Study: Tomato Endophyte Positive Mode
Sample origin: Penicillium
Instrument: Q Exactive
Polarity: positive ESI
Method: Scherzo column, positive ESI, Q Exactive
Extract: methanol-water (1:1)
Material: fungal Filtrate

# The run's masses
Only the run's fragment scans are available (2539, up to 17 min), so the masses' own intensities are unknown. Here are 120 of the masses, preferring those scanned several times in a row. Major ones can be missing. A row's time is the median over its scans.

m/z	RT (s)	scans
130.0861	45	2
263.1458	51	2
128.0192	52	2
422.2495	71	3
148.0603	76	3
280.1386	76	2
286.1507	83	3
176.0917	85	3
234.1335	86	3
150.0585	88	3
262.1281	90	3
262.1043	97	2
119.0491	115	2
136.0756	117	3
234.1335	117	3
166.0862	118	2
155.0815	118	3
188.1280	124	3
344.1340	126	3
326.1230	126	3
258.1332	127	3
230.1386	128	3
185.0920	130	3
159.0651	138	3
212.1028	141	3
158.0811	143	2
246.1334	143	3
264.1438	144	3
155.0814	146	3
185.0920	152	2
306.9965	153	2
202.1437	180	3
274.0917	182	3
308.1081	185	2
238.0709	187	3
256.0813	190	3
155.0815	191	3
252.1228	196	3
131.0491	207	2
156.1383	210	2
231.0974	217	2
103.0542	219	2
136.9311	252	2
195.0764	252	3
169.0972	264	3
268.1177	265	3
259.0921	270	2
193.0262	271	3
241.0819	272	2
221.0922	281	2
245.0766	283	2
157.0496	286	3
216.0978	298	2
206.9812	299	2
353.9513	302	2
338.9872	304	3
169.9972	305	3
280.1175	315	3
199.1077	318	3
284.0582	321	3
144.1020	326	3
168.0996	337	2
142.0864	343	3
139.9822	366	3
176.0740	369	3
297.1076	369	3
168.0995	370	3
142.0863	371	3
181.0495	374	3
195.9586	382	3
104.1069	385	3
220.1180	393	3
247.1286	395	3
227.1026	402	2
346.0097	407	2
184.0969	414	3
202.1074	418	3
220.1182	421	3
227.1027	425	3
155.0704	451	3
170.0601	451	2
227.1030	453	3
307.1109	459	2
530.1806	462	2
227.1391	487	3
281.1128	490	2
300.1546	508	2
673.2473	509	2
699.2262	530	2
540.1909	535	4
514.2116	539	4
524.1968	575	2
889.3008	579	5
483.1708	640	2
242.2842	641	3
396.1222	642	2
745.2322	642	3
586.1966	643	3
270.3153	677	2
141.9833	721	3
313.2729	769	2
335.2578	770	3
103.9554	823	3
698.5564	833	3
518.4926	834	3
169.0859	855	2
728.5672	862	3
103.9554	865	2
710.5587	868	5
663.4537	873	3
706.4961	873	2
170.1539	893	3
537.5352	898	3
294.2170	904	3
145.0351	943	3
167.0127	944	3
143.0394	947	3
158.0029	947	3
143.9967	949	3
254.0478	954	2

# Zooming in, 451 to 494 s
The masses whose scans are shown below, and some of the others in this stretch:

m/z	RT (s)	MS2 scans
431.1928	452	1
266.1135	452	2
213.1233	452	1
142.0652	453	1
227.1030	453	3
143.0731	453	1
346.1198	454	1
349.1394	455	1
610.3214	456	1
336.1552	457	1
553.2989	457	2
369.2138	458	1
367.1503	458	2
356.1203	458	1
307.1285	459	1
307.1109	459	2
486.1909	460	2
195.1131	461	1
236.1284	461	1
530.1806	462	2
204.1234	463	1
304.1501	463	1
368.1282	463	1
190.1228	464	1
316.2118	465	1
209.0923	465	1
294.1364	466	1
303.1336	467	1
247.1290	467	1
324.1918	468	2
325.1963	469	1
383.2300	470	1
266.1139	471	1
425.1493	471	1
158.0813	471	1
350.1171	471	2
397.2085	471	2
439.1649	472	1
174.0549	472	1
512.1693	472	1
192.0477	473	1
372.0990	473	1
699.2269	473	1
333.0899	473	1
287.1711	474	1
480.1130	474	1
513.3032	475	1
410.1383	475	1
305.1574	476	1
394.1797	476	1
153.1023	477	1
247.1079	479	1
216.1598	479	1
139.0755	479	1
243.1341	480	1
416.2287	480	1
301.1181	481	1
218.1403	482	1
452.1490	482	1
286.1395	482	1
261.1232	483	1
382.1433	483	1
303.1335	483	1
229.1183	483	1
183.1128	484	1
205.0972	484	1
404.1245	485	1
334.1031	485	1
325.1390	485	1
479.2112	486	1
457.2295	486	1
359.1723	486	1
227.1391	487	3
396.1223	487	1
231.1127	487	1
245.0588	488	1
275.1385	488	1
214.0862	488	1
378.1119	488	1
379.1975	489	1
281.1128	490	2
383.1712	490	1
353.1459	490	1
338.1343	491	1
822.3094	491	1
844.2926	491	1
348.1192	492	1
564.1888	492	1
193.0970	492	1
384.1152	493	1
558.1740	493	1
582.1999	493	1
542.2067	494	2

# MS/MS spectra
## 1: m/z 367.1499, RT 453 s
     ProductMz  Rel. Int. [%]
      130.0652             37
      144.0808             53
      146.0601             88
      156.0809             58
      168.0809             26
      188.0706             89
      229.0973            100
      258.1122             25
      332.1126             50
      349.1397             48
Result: C17H22N2O7, [M+H]+: 1-beta-D-Glucopyranosyl-L-tryptophan or an isomer (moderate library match). NC(Cc1cn(C2OC(CO)C(O)C(O)C2O)c2ccccc12)C(=O)O. Belongs to Nucleoside and nucleotide analogues.
Peak formulas, by exact mass:
  m/z 332.1126 C17H18NO6+ (loss of H2O + NH3)
  m/z 258.1122 C15H16NO3+
  m/z 229.0973 C13H13N2O2+
  m/z 188.0706 C11H10NO2+
  m/z 168.0809 C12H10N+
  m/z 156.0809 C11H10N+
  m/z 146.0601 C9H8NO+
  m/z 144.0808 C10H10N+
  m/z 130.0652 C9H8N+

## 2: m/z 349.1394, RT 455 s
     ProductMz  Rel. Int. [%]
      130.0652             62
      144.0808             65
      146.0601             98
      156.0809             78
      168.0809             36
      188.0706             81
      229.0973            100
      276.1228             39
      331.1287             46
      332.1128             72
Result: Comes out with scan 1, and together they fit one molecule, C17H22N2O7, as [M+H]+ there and [M+H-H2O]+ here. So this ion is probably C17H21N2O6+.
Peak formulas, by exact mass:
  m/z 332.1128 C17H18NO6+ (loss of NH3)
  m/z 331.1287 C17H19N2O5+ (loss of H2O)
  m/z 276.1228 C15H18NO4+ (loss of C2H3NO2)
  m/z 229.0973 C13H13N2O2+
  m/z 188.0706 C11H10NO2+
  m/z 168.0809 C12H10N+
  m/z 156.0809 C11H10N+
  m/z 146.0601 C9H8NO+
  m/z 144.0808 C10H10N+
  m/z 130.0652 C9H8N+

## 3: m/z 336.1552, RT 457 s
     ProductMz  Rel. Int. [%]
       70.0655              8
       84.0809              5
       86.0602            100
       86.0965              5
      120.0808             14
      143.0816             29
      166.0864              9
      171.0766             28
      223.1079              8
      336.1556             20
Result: Likely formula C16H21N3O5 ([M+H]+, ion C16H22N3O5+). (p = 0.97). Likely class: Carboxylic acids and derivatives.
Chance of each structure for C16H21N3O5 [M+H]+:
  0.22 O=C(CNC(=O)C1CC(O)CN1)NC(Cc1ccccc1)C(=O)O (in silico)
  0.78 other
Peak formulas, by exact mass:
  m/z 336.1556 C16H22N3O5+ (precursor)
  m/z 223.1079 C11H15N2O3+
  m/z 171.0766 C7H11N2O3+
  m/z 166.0864 C9H12NO2+
  m/z 143.0816 C6H11N2O2+
  m/z 120.0808 C8H10N+
  m/z 86.0965 C5H12N+
  m/z 86.0602 C4H8NO+
  m/z 84.0809 C5H10N+
  m/z 70.0655 C4H8N+

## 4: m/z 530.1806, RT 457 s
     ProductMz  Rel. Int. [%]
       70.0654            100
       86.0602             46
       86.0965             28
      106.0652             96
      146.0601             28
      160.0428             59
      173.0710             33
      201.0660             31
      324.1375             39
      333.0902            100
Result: Likely formula C22H31N3O10S ([M+H]+, ion C22H32N3O10S+). (p = 0.96). Likely class: Carboxylic acids and derivatives.
Chance of each structure for C22H31N3O10S [M+H]+:
  0.15 CC1(C)SC(C(NC(=O)C(N)c2ccccc2)C(=O)OC2OC(CO)C(O)C(O)C2O)NC1C(=O)O (in silico)
  0.85 other
Peak formulas, by exact mass:
  m/z 333.0902 C16H17N2O4S+
  m/z 324.1375 C15H22N3O3S+
  m/z 201.0660 C11H9N2O2+
  m/z 173.0710 C10H9N2O+
  m/z 160.0428 C6H10NO2S+
  m/z 146.0601 C9H8NO+
  m/z 106.0652 C7H8N+
  m/z 86.0965 C5H12N+
  m/z 86.0602 C4H8NO+
  m/z 70.0654 C4H8N+

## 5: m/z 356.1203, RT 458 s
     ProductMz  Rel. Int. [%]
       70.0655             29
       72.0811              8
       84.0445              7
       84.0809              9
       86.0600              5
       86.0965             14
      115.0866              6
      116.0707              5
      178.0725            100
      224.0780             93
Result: Likely formula C13H17N5O7 ([M+H]+, ion C13H18N5O7+). (p = 0.95). Likely class: Purine nucleosides.
Chance of each structure for C13H17N5O7 [M+H]+:
  0.39 CC(Nc1nc(O)c2ncn(C3OC(CO)C(O)C3O)c2n1)C(=O)O
  0.04 CC(C(=O)O)C12N=CN(C3OC(CO)C(O)C3O)C1=NC(=N)NC2=O
  0.57 other
Peak formulas, by exact mass:
  m/z 224.0780 C8H10N5O3+
  m/z 178.0725 C7H8N5O+
  m/z 116.0707 C5H10NO2+
  m/z 115.0866 C5H11N2O+
  m/z 86.0965 C5H12N+
  m/z 86.0600 C4H8NO+
  m/z 84.0809 C5H10N+
  m/z 84.0445 C4H6NO+
  m/z 72.0811 C4H10N+
  m/z 70.0655 C4H8N+

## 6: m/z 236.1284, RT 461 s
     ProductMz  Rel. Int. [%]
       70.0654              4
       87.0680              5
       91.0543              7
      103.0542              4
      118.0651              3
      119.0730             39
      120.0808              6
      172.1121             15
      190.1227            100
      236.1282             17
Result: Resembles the [M+H]+ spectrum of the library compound (CC(O)CNC(Cc1ccccc1)C(=O)O, m/z 224.1281); the precursor differs by +C. Formula C13H17NO3, [M+H]+. The link is tentative.
Peak formulas, by exact mass:
  m/z 236.1282 C13H18NO3+ (precursor)
  m/z 190.1227 C12H16NO+ (loss of CH2O2)
  m/z 172.1121 C12H14N+ (loss of CH2O2 + H2O)
  m/z 120.0808 C8H10N+
  m/z 118.0651 C8H8N+
  m/z 103.0542 C8H7+
  m/z 91.0543 C7H7+

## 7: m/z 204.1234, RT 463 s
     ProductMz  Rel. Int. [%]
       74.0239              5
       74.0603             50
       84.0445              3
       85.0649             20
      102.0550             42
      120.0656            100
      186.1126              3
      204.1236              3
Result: Ion formula C9H18NO4+; adduct and structure open. (p = 1.00). Likely class: Carboxylic acids and derivatives.
Peak formulas, by exact mass:
  m/z 204.1236 C9H18NO4+ (precursor)
  m/z 120.0656 C4H10NO3+ (loss of C5H8O)
  m/z 102.0550 C4H8NO2+
  m/z 85.0649 C5H9O+
  m/z 74.0603 C3H8NO+
  m/z 74.0239 C2H4NO2+

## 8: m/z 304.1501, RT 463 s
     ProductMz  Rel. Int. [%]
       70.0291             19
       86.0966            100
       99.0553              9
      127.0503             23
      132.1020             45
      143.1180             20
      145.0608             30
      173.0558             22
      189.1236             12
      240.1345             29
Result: Likely formula C12H21N3O6 ([M+H]+, ion C12H22N3O6+). (p = 0.99). Likely class: Polypeptides.
Chance of each structure for C12H21N3O6 [M+H]+:
  0.16 Asp-Gly-Leu, CC(C)CC(NC(=O)CNC(=O)C(N)CC(=O)O)C(=O)O
  0.09 Asp-Gly-Ile, CCC(C)C(NC(=O)CNC(=O)C(N)CC(=O)O)C(=O)O
  0.75 other
Peak formulas, by exact mass:
  m/z 240.1345 C11H18N3O3+ (loss of CH2O2 + H2O)
  m/z 189.1236 C8H17N2O3+
  m/z 173.0558 C6H9N2O4+
  m/z 145.0608 C5H9N2O3+
  m/z 143.1180 C7H15N2O+
  m/z 132.1020 C6H14NO2+
  m/z 127.0503 C5H7N2O2+
  m/z 99.0553 C4H7N2O+
  m/z 86.0966 C5H12N+
  m/z 70.0291 C3H4NO+

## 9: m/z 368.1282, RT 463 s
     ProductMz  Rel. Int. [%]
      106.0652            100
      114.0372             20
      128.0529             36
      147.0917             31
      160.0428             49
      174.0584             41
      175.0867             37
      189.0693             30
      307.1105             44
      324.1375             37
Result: Likely formula C16H21N3O5S ([M+H]+, ion C16H22N3O5S+). (p = 0.94). Likely class: Carboxylic acids and derivatives.
Chance of each structure for C16H21N3O5S [M+H]+:
  0.48 CC1(C)SC(C(NC(=O)C(N)c2ccccc2)C(=O)O)NC1C(=O)O
  0.52 other
Peak formulas, by exact mass:
  m/z 324.1375 C15H22N3O3S+ (loss of CO2)
  m/z 307.1105 C15H19N2O3S+ (loss of CH3NO2)
  m/z 175.0867 C10H11N2O+
  m/z 174.0584 C7H12NO2S+
  m/z 160.0428 C6H10NO2S+
  m/z 147.0917 C9H11N2+
  m/z 128.0529 C6H10NS+
  m/z 114.0372 C5H8NS+
  m/z 106.0652 C7H8N+

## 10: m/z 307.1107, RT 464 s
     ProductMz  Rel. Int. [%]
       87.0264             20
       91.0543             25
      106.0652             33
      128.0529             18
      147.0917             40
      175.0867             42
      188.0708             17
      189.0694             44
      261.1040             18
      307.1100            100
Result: Best ion formula, uncertain: C15H19N2O3S+. (p = 0.76).
Peak formulas, by exact mass:
  m/z 307.1100 C15H19N2O3S+ (precursor)
  m/z 189.0694 C7H13N2O2S+
  m/z 188.0708 C11H10NO2+
  m/z 175.0867 C10H11N2O+
  m/z 147.0917 C9H11N2+
  m/z 128.0529 C6H10NS+
  m/z 106.0652 C7H8N+
  m/z 91.0543 C7H7+
  m/z 87.0264 C4H7S+

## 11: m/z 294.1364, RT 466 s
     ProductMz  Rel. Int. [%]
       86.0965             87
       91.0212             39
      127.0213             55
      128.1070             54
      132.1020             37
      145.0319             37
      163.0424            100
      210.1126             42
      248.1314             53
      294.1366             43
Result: Likely formula C12H23NO5S ([M+H]+, ion C12H24NO5S+). (p = 0.85). Likely class: Carboxylic acids and derivatives.
Peak formulas, by exact mass:
  m/z 294.1366 C12H24NO5S+ (precursor)
  m/z 248.1314 C11H22NO3S+ (loss of CH2O2)
  m/z 210.1126 C11H16NO3+
  m/z 163.0424 C6H11O3S+
  m/z 145.0319 C6H9O2S+
  m/z 132.1020 C6H14NO2+
  m/z 128.1070 C7H14NO+
  m/z 127.0213 C6H7OS+
  m/z 91.0212 C3H7OS+
  m/z 86.0965 C5H12N+

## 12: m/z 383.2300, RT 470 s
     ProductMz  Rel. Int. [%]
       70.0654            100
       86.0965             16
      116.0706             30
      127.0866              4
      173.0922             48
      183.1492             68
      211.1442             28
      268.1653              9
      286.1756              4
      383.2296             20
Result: Likely formula C18H30N4O5 ([M+H]+, ion C18H31N4O5+). (p = 0.97). Likely class: Polypeptides.
Chance of each structure for C18H30N4O5 [M+H]+:
  0.07 CCC(C)C(NC(=O)C1CCCN1)C(=O)NCC(=O)N1CCCC1C(=O)O (in silico)
  0.06 CC(C)CC(NC(=O)C1CCCN1)C(=O)NCC(=O)N1CCCC1C(=O)O (in silico)
  0.87 other
Peak formulas, by exact mass:
  m/z 383.2296 C18H31N4O5+ (precursor)
  m/z 268.1653 C13H22N3O3+
  m/z 211.1442 C11H19N2O2+
  m/z 183.1492 C10H19N2O+
  m/z 173.0922 C7H13N2O3+
  m/z 116.0706 C5H10NO2+
  m/z 86.0965 C5H12N+
  m/z 70.0654 C4H8N+

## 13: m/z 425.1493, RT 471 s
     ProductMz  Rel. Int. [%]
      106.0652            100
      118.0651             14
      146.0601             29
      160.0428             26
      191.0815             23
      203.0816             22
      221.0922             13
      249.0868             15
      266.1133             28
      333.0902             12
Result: Likely formula C18H24N4O6S ([M+H]+, ion C18H25N4O6S+). (p = 0.96).
Chance of each structure for C18H24N4O6S [M+H]+:
  0.22 CC1(C)SC(C(NC(=O)C(N)c2ccccc2)C(=O)NCC(=O)O)NC1C(=O)O (in silico)
  0.78 other
Peak formulas, by exact mass:
  m/z 333.0902 C16H17N2O4S+ (loss of C2H8N2O2)
  m/z 266.1133 C12H16N3O4+
  m/z 249.0868 C12H13N2O4+
  m/z 221.0922 C11H13N2O3+
  m/z 203.0816 C11H11N2O2+
  m/z 191.0815 C10H11N2O2+
  m/z 160.0428 C6H10NO2S+
  m/z 146.0601 C9H8NO+
  m/z 118.0651 C8H8N+
  m/z 106.0652 C7H8N+

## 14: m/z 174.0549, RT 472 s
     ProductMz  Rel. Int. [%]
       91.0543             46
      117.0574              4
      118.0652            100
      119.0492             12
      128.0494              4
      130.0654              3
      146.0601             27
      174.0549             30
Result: Ion formula C10H8NO2+; adduct and structure open. (p = 1.00).
Peak formulas, by exact mass:
  m/z 174.0549 C10H8NO2+ (precursor)
  m/z 146.0601 C9H8NO+ (loss of CO)
  m/z 119.0492 C8H7O+ (loss of C2HNO)
  m/z 118.0652 C8H8N+ (loss of C2O2)
  m/z 91.0543 C7H7+ (loss of C3HNO2)

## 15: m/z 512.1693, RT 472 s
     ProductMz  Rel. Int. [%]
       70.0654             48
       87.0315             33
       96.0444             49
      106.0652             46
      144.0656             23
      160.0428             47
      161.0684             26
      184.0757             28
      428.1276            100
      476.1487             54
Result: Likely formula C22H29N3O9S ([M+H]+, ion C22H30N3O9S+). (p = 0.96). Likely class: Peptidomimetics.
Chance of each structure for C22H29N3O9S [M+H]+:
  0.11 CC1(C)SC2C(NC(=O)C(NCC(=O)C(O)C(O)C(O)CO)c3ccccc3)C(=O)N2C1C(=O)O (in silico)
  0.06 CC1(C)SC2C(NC(=O)C(NC(C=O)C(O)C(O)C(O)CO)c3ccccc3)C(=O)N2C1C(=O)O (in silico)
  0.83 other
Peak formulas, by exact mass:
  m/z 476.1487 C22H26N3O7S+ (loss of 2 H2O)
  m/z 428.1276 C21H22N3O5S+
  m/z 160.0428 C6H10NO2S+
  m/z 144.0656 C6H10NO3+
  m/z 106.0652 C7H8N+
  m/z 96.0444 C5H6NO+
  m/z 70.0654 C4H8N+

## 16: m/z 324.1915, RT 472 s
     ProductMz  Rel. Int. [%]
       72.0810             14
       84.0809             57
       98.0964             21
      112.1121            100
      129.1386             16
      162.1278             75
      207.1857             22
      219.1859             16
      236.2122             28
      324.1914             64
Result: Best ion formula, uncertain: C16H26N3O4+. (p = 0.80).
Peak formulas, by exact mass:
  m/z 324.1914 C16H26N3O4+ (precursor)
  m/z 236.2122 C14H26N3+ (loss of C2O4)
  m/z 219.1859 C14H23N2+
  m/z 207.1857 C13H23N2+
  m/z 162.1278 C11H16N+
  m/z 129.1386 C7H17N2+
  m/z 112.1121 C7H14N+
  m/z 98.0964 C6H12N+
  m/z 84.0809 C5H10N+
  m/z 72.0810 C4H10N+

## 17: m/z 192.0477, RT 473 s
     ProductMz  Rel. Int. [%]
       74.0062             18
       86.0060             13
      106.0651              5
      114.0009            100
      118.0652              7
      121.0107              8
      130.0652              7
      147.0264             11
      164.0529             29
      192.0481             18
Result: Ion formula C10H10NOS+; adduct and structure open. (p = 0.97).
Peak formulas, by exact mass:
  m/z 192.0481 C10H10NOS+ (precursor)
  m/z 164.0529 C9H10NS+ (loss of CO)
  m/z 147.0264 C9H7S+ (loss of CH3NO)
  m/z 130.0652 C9H8N+ (loss of CH2OS)
  m/z 121.0107 C7H5S+ (loss of C3H5NO)
  m/z 118.0652 C8H8N+ (loss of C2H2OS)
  m/z 114.0009 C4H4NOS+ (loss of C6H6)
  m/z 106.0651 C7H8N+ (loss of C3H2OS)
  m/z 86.0060 C3H4NS+
  m/z 74.0062 C2H4NS+

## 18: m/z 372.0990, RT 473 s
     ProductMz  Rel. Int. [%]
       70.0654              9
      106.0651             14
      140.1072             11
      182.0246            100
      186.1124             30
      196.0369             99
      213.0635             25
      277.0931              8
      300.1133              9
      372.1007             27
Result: Neutral formula C16H19N3O4S ([M+Na]+); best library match Ampicillin, SMILES CC1(C)SC2C(NC(=O)C(N)c3ccccc3)C(=O)N2C1C(=O)O.
Peak formulas, by exact mass:
  m/z 372.1007 C16H19N3NaO4S+ (precursor)
  m/z 300.1133 C14H19N3NaOS+ (loss of C2O3)
  m/z 213.0635 C10H10N2NaO2+
  m/z 196.0369 C10H7NNaO2+
  m/z 106.0651 C7H8N+ (*C(N)c1ccccc1)

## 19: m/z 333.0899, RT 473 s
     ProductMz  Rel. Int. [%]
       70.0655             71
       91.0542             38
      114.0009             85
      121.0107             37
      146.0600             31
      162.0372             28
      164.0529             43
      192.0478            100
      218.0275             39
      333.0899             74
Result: Best ion formula, uncertain: C16H17N2O4S+. (p = 0.89).
Peak formulas, by exact mass:
  m/z 333.0899 C16H17N2O4S+ (precursor)
  m/z 218.0275 C11H8NO2S+
  m/z 192.0478 C10H10NOS+
  m/z 164.0529 C9H10NS+
  m/z 162.0372 C9H8NS+
  m/z 146.0600 C9H8NO+
  m/z 121.0107 C7H5S+
  m/z 114.0009 C4H4NOS+
  m/z 91.0542 C7H7+
  m/z 70.0655 C4H8N+

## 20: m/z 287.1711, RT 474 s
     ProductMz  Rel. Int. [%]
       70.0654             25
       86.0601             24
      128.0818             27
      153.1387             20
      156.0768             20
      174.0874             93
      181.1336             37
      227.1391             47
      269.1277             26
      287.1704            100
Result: Likely formula C12H22N4O4 ([M+H]+, ion C12H23N4O4+). (p = 0.95).
Peak formulas, by exact mass:
  m/z 287.1704 C12H23N4O4+ (precursor)
  m/z 227.1391 C11H19N2O3+ (loss of CH4N2O)
  m/z 181.1336 C10H17N2O+
  m/z 174.0874 C6H12N3O3+
  m/z 156.0768 C6H10N3O2+
  m/z 153.1387 C9H17N2+
  m/z 128.0818 C5H10N3O+
  m/z 86.0601 C4H8NO+
  m/z 70.0654 C4H8N+

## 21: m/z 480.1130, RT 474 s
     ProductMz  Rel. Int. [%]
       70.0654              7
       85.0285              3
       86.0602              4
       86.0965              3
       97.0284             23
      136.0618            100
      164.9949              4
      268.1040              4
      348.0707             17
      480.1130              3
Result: Likely formula C15H22N5O11P ([M+H]+, ion C15H23N5O11P+). (p = 0.93). Likely class: Purine nucleotides.
Chance of each structure for C15H22N5O11P [M+H]+:
  0.11 Nc1ncnc2c1ncn2C1OC(CO)C(OP(=O)(O)OC2(O)CC(O)C(CO)O2)C1O (in silico)
  0.06 Nc1ncnc2c1ncn2C1OC(COP(=O)(O)OC2(O)CC(O)C(CO)O2)C(O)C1O
  0.05 Nc1ncnc2c1ncn2C1OC(CO)C(OP(=O)(O)OC2OC(CO)C(O)C2O)C1O (in silico)
  0.78 other
Peak formulas, by exact mass:
  m/z 480.1130 C15H23N5O11P+ (precursor)
  m/z 348.0707 C10H15N5O7P+
  m/z 136.0618 C5H6N5+
  m/z 97.0284 C5H5O2+
  m/z 70.0654 C4H8N+

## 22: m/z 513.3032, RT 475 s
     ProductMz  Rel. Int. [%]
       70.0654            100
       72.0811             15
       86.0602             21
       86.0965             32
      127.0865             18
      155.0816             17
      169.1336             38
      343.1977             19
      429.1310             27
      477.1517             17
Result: Formula candidates: C23H41N6O7+ 0.30. Fragments with one fitting formula: 169.1336 C9H17N2O+, 155.0816 C7H11N2O2+, 127.0865 C6H11N2O+, 86.0965 C5H12N+, 86.0602 C4H8NO+, 72.0811 C4H10N+, 70.0654 C4H8N+.

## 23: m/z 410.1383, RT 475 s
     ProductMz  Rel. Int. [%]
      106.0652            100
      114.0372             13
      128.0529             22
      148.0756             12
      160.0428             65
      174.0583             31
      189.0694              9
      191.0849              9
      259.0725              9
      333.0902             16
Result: Likely formula C18H23N3O6S ([M+H]+, ion C18H24N3O6S+). (p = 0.98). Likely class: Carboxylic acids and derivatives.
Chance of each structure for C18H23N3O6S [M+H]+:
  0.07 CC(=O)N1C(C(NC(=O)C(N)c2ccccc2)C(=O)O)SC(C)(C)C1C(=O)O (in silico)
  0.04 CC(=O)NC(C(=O)NC(C(=O)O)C1NC(C(=O)O)C(C)(C)S1)c1ccccc1 (in silico)
  0.89 other
Peak formulas, by exact mass:
  m/z 333.0902 C16H17N2O4S+ (loss of C2H7NO2)
  m/z 174.0583 C7H12NO2S+
  m/z 160.0428 C6H10NO2S+
  m/z 148.0756 C9H10NO+
  m/z 128.0529 C6H10NS+
  m/z 114.0372 C5H8NS+
  m/z 106.0652 C7H8N+

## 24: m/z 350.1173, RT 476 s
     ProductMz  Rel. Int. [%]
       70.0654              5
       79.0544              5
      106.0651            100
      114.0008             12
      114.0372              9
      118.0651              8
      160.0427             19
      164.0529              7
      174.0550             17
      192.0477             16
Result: Appears at about the same time as scan 18, and together they fit one molecule, C16H19N3O4S, as [M+Na]+ there and [M+H]+ here. Neutral formula C16H19N3O4S ([M+H]+); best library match Ampicillin, SMILES CC1(C)SC2C(NC(=O)C(N)c3ccccc3)C(=O)N2C1C(=O)O.
Peak formulas, by exact mass:
  m/z 192.0477 C10H10NOS+
  m/z 174.0550 C10H8NO2+
  m/z 164.0529 C9H10NS+
  m/z 160.0427 C6H10NO2S+
  m/z 118.0651 C8H8N+
  m/z 114.0372 C5H8NS+
  m/z 114.0008 C4H4NOS+
  m/z 106.0651 C7H8N+ (*C(N)c1ccccc1)
  m/z 79.0544 C6H7+ (*c1ccccc1)
  m/z 70.0654 C4H8N+

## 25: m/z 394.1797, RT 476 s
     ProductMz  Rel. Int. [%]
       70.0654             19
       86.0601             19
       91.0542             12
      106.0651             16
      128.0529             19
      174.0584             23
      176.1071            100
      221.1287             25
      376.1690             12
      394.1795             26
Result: Best ion formula, uncertain: C19H28N3O4S+. (p = 0.53).
Peak formulas, by exact mass:
  m/z 394.1795 C19H28N3O4S+ (precursor)
  m/z 376.1690 C19H26N3O3S+ (loss of H2O)
  m/z 221.1287 C12H17N2O2+
  m/z 176.1071 C11H14NO+
  m/z 174.0584 C7H12NO2S+
  m/z 128.0529 C6H10NS+
  m/z 106.0651 C7H8N+
  m/z 91.0542 C7H7+
  m/z 86.0601 C4H8NO+
  m/z 70.0654 C4H8N+

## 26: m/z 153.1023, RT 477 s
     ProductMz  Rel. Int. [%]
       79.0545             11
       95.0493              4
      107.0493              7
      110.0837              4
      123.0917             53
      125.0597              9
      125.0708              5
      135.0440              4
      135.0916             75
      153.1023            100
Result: Ion formula C8H13N2O+; adduct and structure open. (p = 0.98).
Chance of each structure for C8H12N2O [M+H]+:
  0.12 2-(3,6-dimethylpyrazin-2-yl)ethanol, Cc1cnc(C)c(CCO)n1
  0.04 Cc1cnc(CCO)c(C)n1 (in silico)
  0.84 other
Peak formulas, by exact mass:
  m/z 153.1023 C8H13N2O+ (precursor)
  m/z 135.0916 C8H11N2+ (loss of H2O)
  m/z 125.0708 C6H9N2O+ (loss of C2H4)
  m/z 123.0917 C7H11N2+ (loss of CH2O)
  m/z 107.0493 C7H7O+ (loss of CH6N2)
  m/z 95.0493 C6H7O+ (loss of C2H6N2)
  m/z 79.0545 C6H7+ (loss of C2H6N2O)

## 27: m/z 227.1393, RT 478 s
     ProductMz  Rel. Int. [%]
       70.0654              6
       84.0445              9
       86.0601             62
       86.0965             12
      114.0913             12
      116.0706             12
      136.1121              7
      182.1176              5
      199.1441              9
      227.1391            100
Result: C11H18N2O3, [M+H]+: cyclo(L-Leu-L-4-Hyp) or an isomer (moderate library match). CC(C)CC1NC(=O)C2CC(O)CN2C1=O.
Peak formulas, by exact mass:
  m/z 227.1391 C11H19N2O3+ (precursor)
  m/z 199.1441 C10H19N2O2+ (loss of CO)
  m/z 182.1176 C10H16NO2+ (loss of CH3NO)
  m/z 136.1121 C9H14N+ (loss of C2H5NO3)
  m/z 114.0913 C6H12NO+
  m/z 86.0965 C5H12N+
  m/z 86.0601 C4H8NO+
  m/z 70.0654 C4H8N+

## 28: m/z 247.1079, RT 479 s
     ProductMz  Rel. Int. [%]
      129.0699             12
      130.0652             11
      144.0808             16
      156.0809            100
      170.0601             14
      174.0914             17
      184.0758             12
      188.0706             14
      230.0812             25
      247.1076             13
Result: Likely formula C13H14N2O3 ([M+H]+, ion C13H15N2O3+). (p = 0.95).
Chance of each structure for C13H14N2O3 [M+H]+:
  0.43 O=C(O)C1Cc2c([nH]c3ccccc23)C(CO)N1
  0.04 2-amino-5-(1H-indol-3-yl)-4-oxopentanoic acid, NC(CC(=O)Cc1c[nH]c2ccccc12)C(=O)O
  0.53 other
Peak formulas, by exact mass:
  m/z 247.1076 C13H15N2O3+ (precursor)
  m/z 230.0812 C13H12NO3+ (loss of NH3)
  m/z 188.0706 C11H10NO2+ (loss of C2H5NO)
  m/z 184.0758 C12H10NO+ (loss of CH5NO2)
  m/z 174.0914 C11H12NO+ (loss of C2H3NO2)
  m/z 170.0601 C11H8NO+ (loss of C2H7NO2)
  m/z 156.0809 C11H10N+ (loss of C2H5NO3)
  m/z 144.0808 C10H10N+
  m/z 130.0652 C9H8N+
  m/z 129.0699 C10H9+

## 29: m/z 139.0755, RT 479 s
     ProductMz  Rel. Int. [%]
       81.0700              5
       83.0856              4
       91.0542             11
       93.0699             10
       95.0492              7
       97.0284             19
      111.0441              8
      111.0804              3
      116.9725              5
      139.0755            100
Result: Likely formula C8H10O2 ([M+H]+, ion C8H11O2+). (p = 0.97).
Chance of each structure for C8H10O2 [M+H]+:
  0.15 4-propylpyran-2-one, CCCc1ccoc(=O)c1
  0.14 5-propylfuran-2-carbaldehyde, CCCc1ccc(C=O)o1
  0.06 6-propyl-2h-pyran-2-one, CCCc1cccc(=O)o1
  0.05 4-propylfuran-2-carbaldehyde, CCCc1coc(C=O)c1
  0.03 5-propylfuran-3-carbaldehyde, CCCc1cc(C=O)co1
  0.57 other
Peak formulas, by exact mass:
  m/z 139.0755 C8H11O2+ (precursor)
  m/z 111.0804 C7H11O+ (loss of CO)
  m/z 111.0441 C6H7O2+ (loss of C2H4)
  m/z 97.0284 C5H5O2+ (loss of C3H6)
  m/z 95.0492 C6H7O+ (loss of C2H4O)
  m/z 93.0699 C7H9+ (loss of CH2O2)
  m/z 91.0542 C7H7+ (loss of CH4O2)
  m/z 83.0856 C6H11+ (loss of C2O2)
  m/z 81.0700 C6H9+ (loss of C2H2O2)

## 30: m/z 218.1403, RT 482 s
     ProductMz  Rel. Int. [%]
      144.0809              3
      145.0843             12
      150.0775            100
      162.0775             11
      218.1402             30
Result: Likely formula C11H15N5 ([M+H]+, ion C11H16N5+). (p = 0.99).
Chance of each structure for C11H15N5 [M+H]+:
  0.26 7-methyl-N-(3-methylbut-2-enyl)purin-6-amine, CC(C)=CCNc1ncnc2ncn(C)c12
  0.23 9-methyl-N-(3-methylbut-2-enyl)purin-6-amine, CC(C)=CCNc1ncnc2c1ncn2C
  0.51 other
Peak formulas, by exact mass:
  m/z 218.1402 C11H16N5+ (precursor)
  m/z 162.0775 C7H8N5+ (loss of C4H8)
  m/z 150.0775 C6H8N5+ (loss of C5H8)

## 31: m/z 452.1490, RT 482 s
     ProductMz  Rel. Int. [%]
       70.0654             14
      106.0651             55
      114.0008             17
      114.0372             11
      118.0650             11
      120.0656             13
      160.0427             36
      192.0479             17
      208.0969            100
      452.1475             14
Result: Formula C20H25N3O7S ([M+H]+), rings plus double bonds: 10. No structure assigned.
Peak formulas, by exact mass:
  m/z 452.1475 C20H26N3O7S+ (precursor)
  m/z 208.0969 C11H14NO3+
  m/z 192.0479 C10H10NOS+
  m/z 160.0427 C6H10NO2S+
  m/z 120.0656 C4H10NO3+
  m/z 118.0650 C8H8N+
  m/z 114.0372 C5H8NS+
  m/z 114.0008 C4H4NOS+
  m/z 106.0651 C7H8N+
  m/z 70.0654 C4H8N+

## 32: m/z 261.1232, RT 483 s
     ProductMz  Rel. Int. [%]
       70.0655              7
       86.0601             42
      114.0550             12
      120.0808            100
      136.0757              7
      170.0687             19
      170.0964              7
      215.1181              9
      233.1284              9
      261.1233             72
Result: Formula C14H16N2O3, ion [M+H]+. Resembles cyclo(-L-Phe-D-6-Hyp) (OC12CCCN1C(=O)C(Cc1ccccc1)NC2=O) but not peak for peak; possibly an isomer. The isomer cyclo(Phe-4-Hyp) (O=C1NC(Cc2ccccc2)C(=O)N2CC(O)CC12) fits about as well.
Peak formulas, by exact mass:
  m/z 261.1233 C14H17N2O3+ (precursor)
  m/z 215.1181 C13H15N2O+ (loss of CH2O2)
  m/z 170.0964 C12H12N+ (loss of C2H5NO3)
  m/z 120.0808 C8H10N+
  m/z 114.0550 C5H8NO2+
  m/z 86.0601 C4H8NO+
  m/z 70.0655 C4H8N+

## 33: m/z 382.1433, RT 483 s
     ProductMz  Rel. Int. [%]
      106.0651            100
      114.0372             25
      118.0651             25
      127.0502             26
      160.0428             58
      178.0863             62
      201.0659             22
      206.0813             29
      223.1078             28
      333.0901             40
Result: Likely formula C17H23N3O5S ([M+H]+, ion C17H24N3O5S+). (p = 0.80). Likely class: Carboxylic acids and derivatives.
Chance of each structure for C17H23N3O5S [M+H]+:
  0.14 COC(=O)C(NC(=O)C(N)c1ccccc1)C1NC(C(=O)O)C(C)(C)S1 (in silico)
  0.86 other
Peak formulas, by exact mass:
  m/z 333.0901 C16H17N2O4S+
  m/z 223.1078 C11H15N2O3+
  m/z 206.0813 C11H12NO3+
  m/z 201.0659 C11H9N2O2+
  m/z 178.0863 C10H12NO2+
  m/z 160.0428 C6H10NO2S+
  m/z 127.0502 C5H7N2O2+
  m/z 118.0651 C8H8N+
  m/z 114.0372 C5H8NS+
  m/z 106.0651 C7H8N+

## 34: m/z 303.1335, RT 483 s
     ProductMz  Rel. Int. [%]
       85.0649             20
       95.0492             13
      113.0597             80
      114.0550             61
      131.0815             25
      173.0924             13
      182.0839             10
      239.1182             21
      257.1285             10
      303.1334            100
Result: Likely formula C16H18N2O4 ([M+H]+, ion C16H19N2O4+). (p = 0.77).
Peak formulas, by exact mass:
  m/z 303.1334 C16H19N2O4+ (precursor)
  m/z 257.1285 C15H17N2O2+ (loss of CH2O2)
  m/z 239.1182 C15H15N2O+ (loss of CH2O2 + H2O)
  m/z 182.0839 C12H10N2+•
  m/z 173.0924 C7H13N2O3+
  m/z 131.0815 C5H11N2O2+
  m/z 114.0550 C5H8NO2+
  m/z 113.0597 C6H9O2+
  m/z 95.0492 C6H7O+
  m/z 85.0649 C5H9O+

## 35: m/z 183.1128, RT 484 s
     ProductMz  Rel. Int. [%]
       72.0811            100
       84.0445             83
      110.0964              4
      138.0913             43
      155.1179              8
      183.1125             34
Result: Ion formula C9H15N2O2+; adduct and structure open. Possibly formed in the source. (p = 0.99).
Peak formulas, by exact mass:
  m/z 183.1125 C9H15N2O2+ (precursor)
  m/z 155.1179 C8H15N2O+ (loss of CO)
  m/z 138.0913 C8H12NO+ (loss of CH3NO)
  m/z 84.0445 C4H6NO+ (loss of C5H9NO)
  m/z 72.0811 C4H10N+

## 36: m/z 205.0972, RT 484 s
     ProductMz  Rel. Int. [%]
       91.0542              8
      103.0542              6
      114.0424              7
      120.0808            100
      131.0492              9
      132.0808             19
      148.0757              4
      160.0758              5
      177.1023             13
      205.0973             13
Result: Ion formula C11H13N2O2+; adduct and structure open. (p = 1.00). Likely class: Carboxylic acids and derivatives.
Peak formulas, by exact mass:
  m/z 205.0973 C11H13N2O2+ (precursor)
  m/z 177.1023 C10H13N2O+ (loss of CO)
  m/z 160.0758 C10H10NO+ (loss of CH3NO)
  m/z 148.0757 C9H10NO+ (loss of C2H3NO)
  m/z 132.0808 C9H10N+ (loss of C2H3NO2)
  m/z 131.0492 C9H7O+ (loss of C2H6N2O)
  m/z 120.0808 C8H10N+ (loss of C3H3NO2)
  m/z 103.0542 C8H7+
  m/z 91.0542 C7H7+

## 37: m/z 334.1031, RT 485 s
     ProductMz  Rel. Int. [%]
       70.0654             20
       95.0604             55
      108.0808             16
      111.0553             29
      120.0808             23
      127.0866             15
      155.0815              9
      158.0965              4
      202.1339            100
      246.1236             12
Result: Best ion formula, uncertain: C15H16N3O6+. (p = 0.55).
Peak formulas, by exact mass:
  m/z 246.1236 C13H16N3O2+ (loss of C2O4)
  m/z 202.1339 C12H16N3+
  m/z 158.0965 C11H12N+
  m/z 155.0815 C7H11N2O2+
  m/z 127.0866 C6H11N2O+
  m/z 120.0808 C8H10N+
  m/z 111.0553 C5H7N2O+
  m/z 108.0808 C7H10N+
  m/z 95.0604 C5H7N2+
  m/z 70.0654 C4H8N+

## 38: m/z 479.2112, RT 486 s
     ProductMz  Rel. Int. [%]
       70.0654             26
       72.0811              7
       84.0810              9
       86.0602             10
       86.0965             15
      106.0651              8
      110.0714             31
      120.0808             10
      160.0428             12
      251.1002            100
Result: Ion formula C20H32N4NaO8+; adduct and structure open. (p = 0.97). Likely class: Carboxylic acids and derivatives. This ion alone may not settle the call.
Peak formulas, by exact mass:
  m/z 251.1002 C10H16N2NaO4+
  m/z 120.0808 C8H10N+
  m/z 110.0714 C5H8N3+
  m/z 106.0651 C7H8N+
  m/z 86.0965 C5H12N+
  m/z 86.0602 C4H8NO+
  m/z 84.0810 C5H10N+
  m/z 72.0811 C4H10N+
  m/z 70.0654 C4H8N+

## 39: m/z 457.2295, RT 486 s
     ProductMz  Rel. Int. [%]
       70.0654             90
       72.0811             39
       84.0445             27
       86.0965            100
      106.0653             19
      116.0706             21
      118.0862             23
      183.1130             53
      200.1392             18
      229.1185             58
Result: Best ion formula, uncertain: C20H33N4O8+. (p = 0.53).
Peak formulas, by exact mass:
  m/z 229.1185 C10H17N2O4+
  m/z 200.1392 C9H18N3O2+
  m/z 183.1130 C9H15N2O2+
  m/z 118.0862 C5H12NO2+
  m/z 116.0706 C5H10NO2+
  m/z 106.0653 C7H8N+
  m/z 86.0965 C5H12N+
  m/z 84.0445 C4H6NO+
  m/z 72.0811 C4H10N+
  m/z 70.0654 C4H8N+

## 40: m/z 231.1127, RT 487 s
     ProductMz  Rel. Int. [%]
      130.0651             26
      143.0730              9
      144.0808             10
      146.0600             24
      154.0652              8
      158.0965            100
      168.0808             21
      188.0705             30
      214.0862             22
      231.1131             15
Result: Level 2: Tetrahydroharman-3-carboxylic acid | C13H14N2O2 | [M+H]+ | CC1NC(C(=O)O)Cc2c1[nH]c1ccccc21. (Alkaloids and derivatives > Harmala alkaloids).
Peak formulas, by exact mass:
  m/z 231.1131 C13H15N2O2+ (precursor)
  m/z 214.0862 C13H12NO2+ (loss of NH3)
  m/z 188.0705 C11H10NO2+ (loss of C2H5N)
  m/z 168.0808 C12H10N+ (loss of CH5NO2)
  m/z 158.0965 C11H12N+ (loss of C2H3NO2)
  m/z 154.0652 C11H8N+ (loss of C2H7NO2)
  m/z 146.0600 C9H8NO+ (loss of C4H7NO)
  m/z 144.0808 C10H10N+ (loss of C3H5NO2)
  m/z 130.0651 C9H8N+ indolylmethyl (quinolinium)

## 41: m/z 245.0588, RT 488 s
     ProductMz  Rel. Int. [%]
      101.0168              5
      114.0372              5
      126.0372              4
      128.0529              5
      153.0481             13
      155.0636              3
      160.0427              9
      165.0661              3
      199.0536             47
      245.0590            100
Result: Ion formula C9H13N2O4S+; adduct and structure open. (p = 1.00). Likely class: Carboxylic acids and derivatives.
Peak formulas, by exact mass:
  m/z 245.0590 C9H13N2O4S+ (precursor)
  m/z 199.0536 C8H11N2O2S+ (loss of CH2O2)
  m/z 165.0661 C8H9N2O2+ (loss of CH4O2S)
  m/z 160.0427 C6H10NO2S+ (loss of C3H3NO2)
  m/z 155.0636 C7H11N2S+ (loss of C2H2O4)
  m/z 153.0481 C7H9N2S+ (loss of C2H4O4)
  m/z 128.0529 C6H10NS+
  m/z 126.0372 C6H8NS+
  m/z 114.0372 C5H8NS+
  m/z 101.0168 C3H5N2S+

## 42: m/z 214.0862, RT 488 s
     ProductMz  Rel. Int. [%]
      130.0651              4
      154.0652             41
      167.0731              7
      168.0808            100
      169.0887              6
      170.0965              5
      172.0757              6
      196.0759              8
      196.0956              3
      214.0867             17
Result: Elutes with scan 40, and together they fit one molecule, C13H14N2O2, as [M+H]+ there and [M+H-NH3]+ here. The ion is then C13H12NO2+.
Peak formulas, by exact mass:
  m/z 214.0867 C13H12NO2+ (precursor)
  m/z 196.0759 C13H10NO+ (loss of H2O)
  m/z 172.0757 C11H10NO+ (loss of C2H2O)
  m/z 170.0965 C12H12N+ (loss of CO2)
  m/z 168.0808 C12H10N+ (loss of CH2O2)
  m/z 154.0652 C11H8N+ (loss of C2H4O2)

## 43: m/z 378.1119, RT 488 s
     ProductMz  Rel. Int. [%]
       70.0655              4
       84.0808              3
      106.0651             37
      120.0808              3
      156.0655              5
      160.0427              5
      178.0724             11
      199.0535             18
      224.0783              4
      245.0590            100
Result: Ion formula C17H20N3O5S+; adduct and structure open. This ion alone may not settle the call. (p = 0.96).
Peak formulas, by exact mass:
  m/z 245.0590 C9H13N2O4S+
  m/z 160.0427 C6H10NO2S+
  m/z 156.0655 C7H10NO3+
  m/z 106.0651 C7H8N+

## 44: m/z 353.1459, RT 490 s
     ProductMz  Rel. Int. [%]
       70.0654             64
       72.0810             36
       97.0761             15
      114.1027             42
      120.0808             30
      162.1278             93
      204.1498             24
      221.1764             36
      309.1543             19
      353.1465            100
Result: Formula candidates: C15H21N4O6+ 0.71. Top candidate: [M+H]+ of C15H20N4O6. If C15H21N4O6+: peaks explained: 221.1764 C12H21N4+, 204.1498 C12H18N3+, 162.1278 C11H16N+, 120.0808 C8H10N+, 114.1027 C5H12N3+, 97.0761 C5H9N2+, 72.0810 C4H10N+, 70.0654 C4H8N+.

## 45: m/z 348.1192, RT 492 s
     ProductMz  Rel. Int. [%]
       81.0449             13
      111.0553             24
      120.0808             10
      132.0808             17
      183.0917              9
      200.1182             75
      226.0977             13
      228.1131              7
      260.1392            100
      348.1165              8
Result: Likely formula C16H17N3O6 ([M+H]+, ion C16H18N3O6+). (p = 0.82).
Peak formulas, by exact mass:
  m/z 348.1165 C16H18N3O6+ (precursor)
  m/z 260.1392 C14H18N3O2+ (loss of C2O4)
  m/z 228.1131 C13H14N3O+
  m/z 226.0977 C13H12N3O+
  m/z 200.1182 C12H14N3+
  m/z 183.0917 C12H11N2+
  m/z 132.0808 C9H10N+
  m/z 120.0808 C8H10N+
  m/z 111.0553 C5H7N2O+
  m/z 81.0449 C4H5N2+

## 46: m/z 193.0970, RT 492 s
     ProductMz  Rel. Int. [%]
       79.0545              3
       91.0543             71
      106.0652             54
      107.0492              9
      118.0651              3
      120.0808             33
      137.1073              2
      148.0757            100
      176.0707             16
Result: Ion formula C10H13N2O2+; adduct and structure open. (p = 0.99). Likely class: Carboxylic acids and derivatives.
Peak formulas, by exact mass:
  m/z 176.0707 C10H10NO2+ (loss of NH3)
  m/z 148.0757 C9H10NO+ (loss of CH3NO)
  m/z 120.0808 C8H10N+ (loss of C2H3NO2)
  m/z 107.0492 C7H7O+ (loss of C3H6N2O)
  m/z 106.0652 C7H8N+ (loss of C3H5NO2)
  m/z 91.0543 C7H7+

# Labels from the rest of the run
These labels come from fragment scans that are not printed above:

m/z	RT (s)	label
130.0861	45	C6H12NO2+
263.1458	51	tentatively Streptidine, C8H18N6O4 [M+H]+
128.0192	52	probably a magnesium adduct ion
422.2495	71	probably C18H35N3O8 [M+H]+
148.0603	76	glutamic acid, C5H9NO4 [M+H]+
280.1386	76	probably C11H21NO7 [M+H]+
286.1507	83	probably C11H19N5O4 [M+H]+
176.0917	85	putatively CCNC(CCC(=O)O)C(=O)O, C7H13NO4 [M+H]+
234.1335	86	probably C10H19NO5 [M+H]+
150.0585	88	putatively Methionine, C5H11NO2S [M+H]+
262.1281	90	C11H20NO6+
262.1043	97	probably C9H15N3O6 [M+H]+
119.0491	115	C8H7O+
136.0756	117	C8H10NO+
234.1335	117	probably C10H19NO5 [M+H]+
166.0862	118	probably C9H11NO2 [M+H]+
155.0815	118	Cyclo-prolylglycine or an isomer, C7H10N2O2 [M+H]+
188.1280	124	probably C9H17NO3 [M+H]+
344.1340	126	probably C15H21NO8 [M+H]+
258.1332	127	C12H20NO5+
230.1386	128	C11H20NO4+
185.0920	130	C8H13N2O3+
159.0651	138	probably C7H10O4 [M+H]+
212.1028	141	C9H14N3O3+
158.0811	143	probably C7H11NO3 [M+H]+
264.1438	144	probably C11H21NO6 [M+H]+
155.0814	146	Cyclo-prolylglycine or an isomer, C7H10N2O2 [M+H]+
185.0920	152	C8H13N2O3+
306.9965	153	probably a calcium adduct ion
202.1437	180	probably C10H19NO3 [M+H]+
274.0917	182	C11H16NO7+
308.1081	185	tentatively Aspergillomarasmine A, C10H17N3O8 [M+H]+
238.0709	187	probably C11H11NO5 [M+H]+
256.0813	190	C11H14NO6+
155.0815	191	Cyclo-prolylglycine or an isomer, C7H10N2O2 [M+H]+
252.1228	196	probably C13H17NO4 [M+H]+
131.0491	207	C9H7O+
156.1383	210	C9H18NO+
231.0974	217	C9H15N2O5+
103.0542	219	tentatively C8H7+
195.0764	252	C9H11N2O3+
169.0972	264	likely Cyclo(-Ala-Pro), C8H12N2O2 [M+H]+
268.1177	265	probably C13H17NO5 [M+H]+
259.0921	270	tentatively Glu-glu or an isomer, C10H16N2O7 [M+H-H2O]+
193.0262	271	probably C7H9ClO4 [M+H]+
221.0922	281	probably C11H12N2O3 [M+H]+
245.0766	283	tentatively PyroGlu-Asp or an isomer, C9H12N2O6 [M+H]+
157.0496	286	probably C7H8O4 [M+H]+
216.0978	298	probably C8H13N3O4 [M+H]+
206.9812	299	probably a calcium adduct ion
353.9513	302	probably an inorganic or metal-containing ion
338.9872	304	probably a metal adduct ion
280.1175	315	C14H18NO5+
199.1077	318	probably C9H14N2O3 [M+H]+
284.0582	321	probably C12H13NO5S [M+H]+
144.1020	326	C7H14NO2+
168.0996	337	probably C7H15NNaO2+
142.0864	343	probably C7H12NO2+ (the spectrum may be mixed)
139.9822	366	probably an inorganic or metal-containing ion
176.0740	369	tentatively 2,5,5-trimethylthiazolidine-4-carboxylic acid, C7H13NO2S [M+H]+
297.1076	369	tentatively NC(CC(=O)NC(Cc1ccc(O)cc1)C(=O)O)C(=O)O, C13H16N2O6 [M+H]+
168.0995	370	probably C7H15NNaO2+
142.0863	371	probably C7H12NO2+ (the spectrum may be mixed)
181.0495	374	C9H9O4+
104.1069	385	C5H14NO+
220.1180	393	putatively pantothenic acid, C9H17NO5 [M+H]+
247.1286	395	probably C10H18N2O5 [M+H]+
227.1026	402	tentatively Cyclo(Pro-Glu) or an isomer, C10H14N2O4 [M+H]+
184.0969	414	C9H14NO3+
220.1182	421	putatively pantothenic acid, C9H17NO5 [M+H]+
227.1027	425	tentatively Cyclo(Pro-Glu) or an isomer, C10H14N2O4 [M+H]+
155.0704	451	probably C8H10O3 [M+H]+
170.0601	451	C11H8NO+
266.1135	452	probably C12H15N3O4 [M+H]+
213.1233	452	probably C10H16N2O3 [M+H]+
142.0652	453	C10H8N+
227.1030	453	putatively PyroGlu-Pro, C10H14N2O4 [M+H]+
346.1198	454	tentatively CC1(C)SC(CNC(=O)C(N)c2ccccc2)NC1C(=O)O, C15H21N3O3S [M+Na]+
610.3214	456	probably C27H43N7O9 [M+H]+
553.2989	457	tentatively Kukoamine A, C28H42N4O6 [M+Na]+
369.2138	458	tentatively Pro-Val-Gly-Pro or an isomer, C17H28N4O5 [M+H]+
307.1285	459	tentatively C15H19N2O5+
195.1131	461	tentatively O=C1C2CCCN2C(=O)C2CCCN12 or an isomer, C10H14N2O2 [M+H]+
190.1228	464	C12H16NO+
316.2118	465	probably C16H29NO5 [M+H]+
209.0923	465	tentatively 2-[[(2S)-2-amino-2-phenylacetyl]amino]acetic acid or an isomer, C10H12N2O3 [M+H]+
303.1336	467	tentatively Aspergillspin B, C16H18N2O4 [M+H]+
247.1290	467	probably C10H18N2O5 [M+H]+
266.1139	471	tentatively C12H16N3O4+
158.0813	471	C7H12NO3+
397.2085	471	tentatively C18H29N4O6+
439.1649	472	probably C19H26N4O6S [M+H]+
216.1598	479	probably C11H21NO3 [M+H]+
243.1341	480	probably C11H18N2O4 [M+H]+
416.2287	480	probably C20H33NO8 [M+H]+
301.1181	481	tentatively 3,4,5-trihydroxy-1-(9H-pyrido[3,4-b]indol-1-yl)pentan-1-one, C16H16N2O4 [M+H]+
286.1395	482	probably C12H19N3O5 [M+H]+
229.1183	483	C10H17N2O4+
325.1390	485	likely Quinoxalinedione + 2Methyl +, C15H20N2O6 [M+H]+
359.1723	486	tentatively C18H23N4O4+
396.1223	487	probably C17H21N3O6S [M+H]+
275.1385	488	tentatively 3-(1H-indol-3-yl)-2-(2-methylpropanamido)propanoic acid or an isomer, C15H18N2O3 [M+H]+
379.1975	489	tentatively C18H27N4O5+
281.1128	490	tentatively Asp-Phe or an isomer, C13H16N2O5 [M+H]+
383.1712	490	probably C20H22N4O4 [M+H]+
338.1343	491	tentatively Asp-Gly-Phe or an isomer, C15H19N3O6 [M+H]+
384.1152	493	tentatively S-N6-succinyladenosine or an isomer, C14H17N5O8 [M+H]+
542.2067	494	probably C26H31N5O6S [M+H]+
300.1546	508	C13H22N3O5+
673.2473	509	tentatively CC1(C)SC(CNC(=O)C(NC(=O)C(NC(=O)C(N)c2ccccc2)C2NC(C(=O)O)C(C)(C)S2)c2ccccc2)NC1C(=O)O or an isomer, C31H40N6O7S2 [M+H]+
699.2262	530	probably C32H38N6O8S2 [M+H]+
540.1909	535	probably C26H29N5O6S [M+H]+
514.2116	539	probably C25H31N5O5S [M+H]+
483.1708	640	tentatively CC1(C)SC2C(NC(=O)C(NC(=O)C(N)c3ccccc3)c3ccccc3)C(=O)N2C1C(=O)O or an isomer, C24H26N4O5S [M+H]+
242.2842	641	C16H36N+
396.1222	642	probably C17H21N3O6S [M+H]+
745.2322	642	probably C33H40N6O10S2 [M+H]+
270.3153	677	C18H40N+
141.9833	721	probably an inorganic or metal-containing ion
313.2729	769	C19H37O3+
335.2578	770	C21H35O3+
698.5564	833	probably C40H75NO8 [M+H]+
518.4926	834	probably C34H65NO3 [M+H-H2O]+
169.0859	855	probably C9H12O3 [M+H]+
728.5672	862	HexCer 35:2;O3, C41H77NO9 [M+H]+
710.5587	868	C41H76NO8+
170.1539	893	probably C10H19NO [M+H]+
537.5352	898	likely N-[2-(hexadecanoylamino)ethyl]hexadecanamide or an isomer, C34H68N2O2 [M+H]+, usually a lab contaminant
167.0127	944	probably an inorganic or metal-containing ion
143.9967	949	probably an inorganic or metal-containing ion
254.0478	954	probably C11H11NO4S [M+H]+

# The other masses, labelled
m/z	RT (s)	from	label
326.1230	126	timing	probably [M+H-H2O]+ of the molecule that gives 344.1340 (C15H21NO8)
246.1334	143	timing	probably [M+H-H2O]+ of the molecule that gives 264.1438 (C11H21NO6)
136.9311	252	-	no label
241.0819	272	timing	probably [M+H-2H2O]+ of the molecule that gives 259.0921 (tentatively Glu-glu or an isomer)
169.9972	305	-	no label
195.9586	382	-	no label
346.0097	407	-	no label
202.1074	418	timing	probably [M+H-H2O]+ of the molecule that gives 220.1182 (putatively pantothenic acid)
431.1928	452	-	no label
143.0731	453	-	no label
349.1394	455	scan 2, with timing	probably [M+H-H2O]+ of the molecule that gives 367.1503 (tentatively 1-beta-D-Glucopyranosyl-L-tryptophan or an isomer)
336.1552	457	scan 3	probably C16H21N3O5 [M+H]+
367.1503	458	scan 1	tentatively 1-beta-D-Glucopyranosyl-L-tryptophan or an isomer, C17H22N2O7 [M+H]+
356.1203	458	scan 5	probably C13H17N5O7 [M+H]+
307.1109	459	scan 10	tentatively C15H19N2O3S+
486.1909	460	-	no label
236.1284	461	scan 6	probably C13H17NO3 [M+H]+
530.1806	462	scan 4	probably C22H31N3O10S [M+H]+
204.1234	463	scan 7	C9H18NO4+
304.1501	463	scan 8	probably C12H21N3O6 [M+H]+
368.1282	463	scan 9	probably C16H21N3O5S [M+H]+
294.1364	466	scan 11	probably C12H23NO5S [M+H]+
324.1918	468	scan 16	tentatively C16H26N3O4+
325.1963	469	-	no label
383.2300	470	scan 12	probably C18H30N4O5 [M+H]+
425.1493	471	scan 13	probably C18H24N4O6S [M+H]+
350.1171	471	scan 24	putatively Ampicillin, C16H19N3O4S [M+H]+
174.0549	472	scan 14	C10H8NO2+
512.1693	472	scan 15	probably C22H29N3O9S [M+H]+
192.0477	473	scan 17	C10H10NOS+
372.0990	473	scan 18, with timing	probably [M+Na]+ of the molecule that gives 350.1171 (putatively Ampicillin)
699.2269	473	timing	probably [2M+H]+ of the molecule that gives 350.1171 (putatively Ampicillin)
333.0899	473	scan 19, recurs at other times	tentatively C16H17N2O4S+ (perhaps background, or a peak's tail)
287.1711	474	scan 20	probably C12H22N4O4 [M+H]+
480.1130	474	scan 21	probably C15H22N5O11P [M+H]+
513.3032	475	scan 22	no label
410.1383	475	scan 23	probably C18H23N3O6S [M+H]+
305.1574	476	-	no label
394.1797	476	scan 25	tentatively C19H28N3O4S+
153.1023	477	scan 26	C8H13N2O+
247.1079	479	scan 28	probably C13H14N2O3 [M+H]+
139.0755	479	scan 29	probably C8H10O2 [M+H]+
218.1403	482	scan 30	probably C11H15N5 [M+H]+
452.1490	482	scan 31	probably C20H25N3O7S [M+H]+
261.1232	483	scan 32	tentatively cyclo(-L-Phe-D-6-Hyp) or an isomer, C14H16N2O3 [M+H]+
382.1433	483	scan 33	probably C17H23N3O5S [M+H]+
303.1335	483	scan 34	probably C16H18N2O4 [M+H]+
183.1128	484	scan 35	C9H15N2O2+
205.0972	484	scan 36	C11H13N2O2+
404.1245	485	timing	probably [M+Na]+ of the molecule that gives 382.1433 (C17H23N3O5S)
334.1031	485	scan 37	tentatively C15H16N3O6+
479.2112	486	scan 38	probably C20H32N4NaO8+
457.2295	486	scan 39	tentatively C20H33N4O8+
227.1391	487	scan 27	tentatively cyclo(L-Leu-L-4-Hyp) or an isomer, C11H18N2O3 [M+H]+
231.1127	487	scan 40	putatively Tetrahydroharman-3-carboxylic acid, C13H14N2O2 [M+H]+
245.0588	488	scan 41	C9H13N2O4S+
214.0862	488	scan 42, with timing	probably [M+H-NH3]+ of the molecule that gives 231.1127 (putatively Tetrahydroharman-3-carboxylic acid)
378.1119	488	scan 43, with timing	probably [M+H-H2O]+ of the molecule that gives 396.1223 (C17H21N3O6S)
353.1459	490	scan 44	no label
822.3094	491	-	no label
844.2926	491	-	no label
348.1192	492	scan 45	probably C16H17N3O6 [M+H]+
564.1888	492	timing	probably [M+Na]+ of the molecule that gives 542.2067 (C26H31N5O6S)
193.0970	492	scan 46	C10H13N2O2+
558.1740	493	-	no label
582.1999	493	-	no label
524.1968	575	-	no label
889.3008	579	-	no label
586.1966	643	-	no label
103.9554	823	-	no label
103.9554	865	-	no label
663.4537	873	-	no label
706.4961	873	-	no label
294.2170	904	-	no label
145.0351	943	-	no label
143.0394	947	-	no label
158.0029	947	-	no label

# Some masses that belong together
- At 126 s, 2 masses probably come from one molecule, C15H21NO8: 344.1340 [M+H]+ and 326.1230 [M+H-H2O]+.
- At 144 s, 2 masses probably come from one molecule, C11H21NO6: 264.1438 [M+H]+ and 246.1334 [M+H-H2O]+.
- At 270 s, 2 masses probably come from one molecule, tentatively Glu-glu or an isomer (C10H16N2O7): 259.0921 [M+H-H2O]+ and 241.0819 [M+H-2H2O]+.
- At 421 s, 2 masses probably come from one molecule, putatively pantothenic acid (C9H17NO5): 220.1182 [M+H]+ and 202.1074 [M+H-H2O]+.
- At 458 s, 2 masses probably come from one molecule, tentatively 1-beta-D-Glucopyranosyl-L-tryptophan or an isomer (C17H22N2O7): 367.1503 [M+H]+ and 349.1394 [M+H-H2O]+.
- At 471 s, 3 masses probably come from one molecule, putatively Ampicillin (C16H19N3O4S): 350.1171 [M+H]+, 372.0990 [M+Na]+ and 699.2269 [2M+H]+.
- At 483 s, 2 masses probably come from one molecule, C17H23N3O5S: 382.1433 [M+H]+ and 404.1245 [M+Na]+.
- At 487 s, 2 masses probably come from one molecule, C17H21N3O6S: 396.1223 [M+H]+ and 378.1119 [M+H-H2O]+.
- At 487 s, 2 masses probably come from one molecule, putatively Tetrahydroharman-3-carboxylic acid (C13H14N2O2): 231.1127 [M+H]+ and 214.0862 [M+H-NH3]+.
- At 494 s, 2 masses probably come from one molecule, C26H31N5O6S: 542.2067 [M+H]+ and 564.1888 [M+Na]+.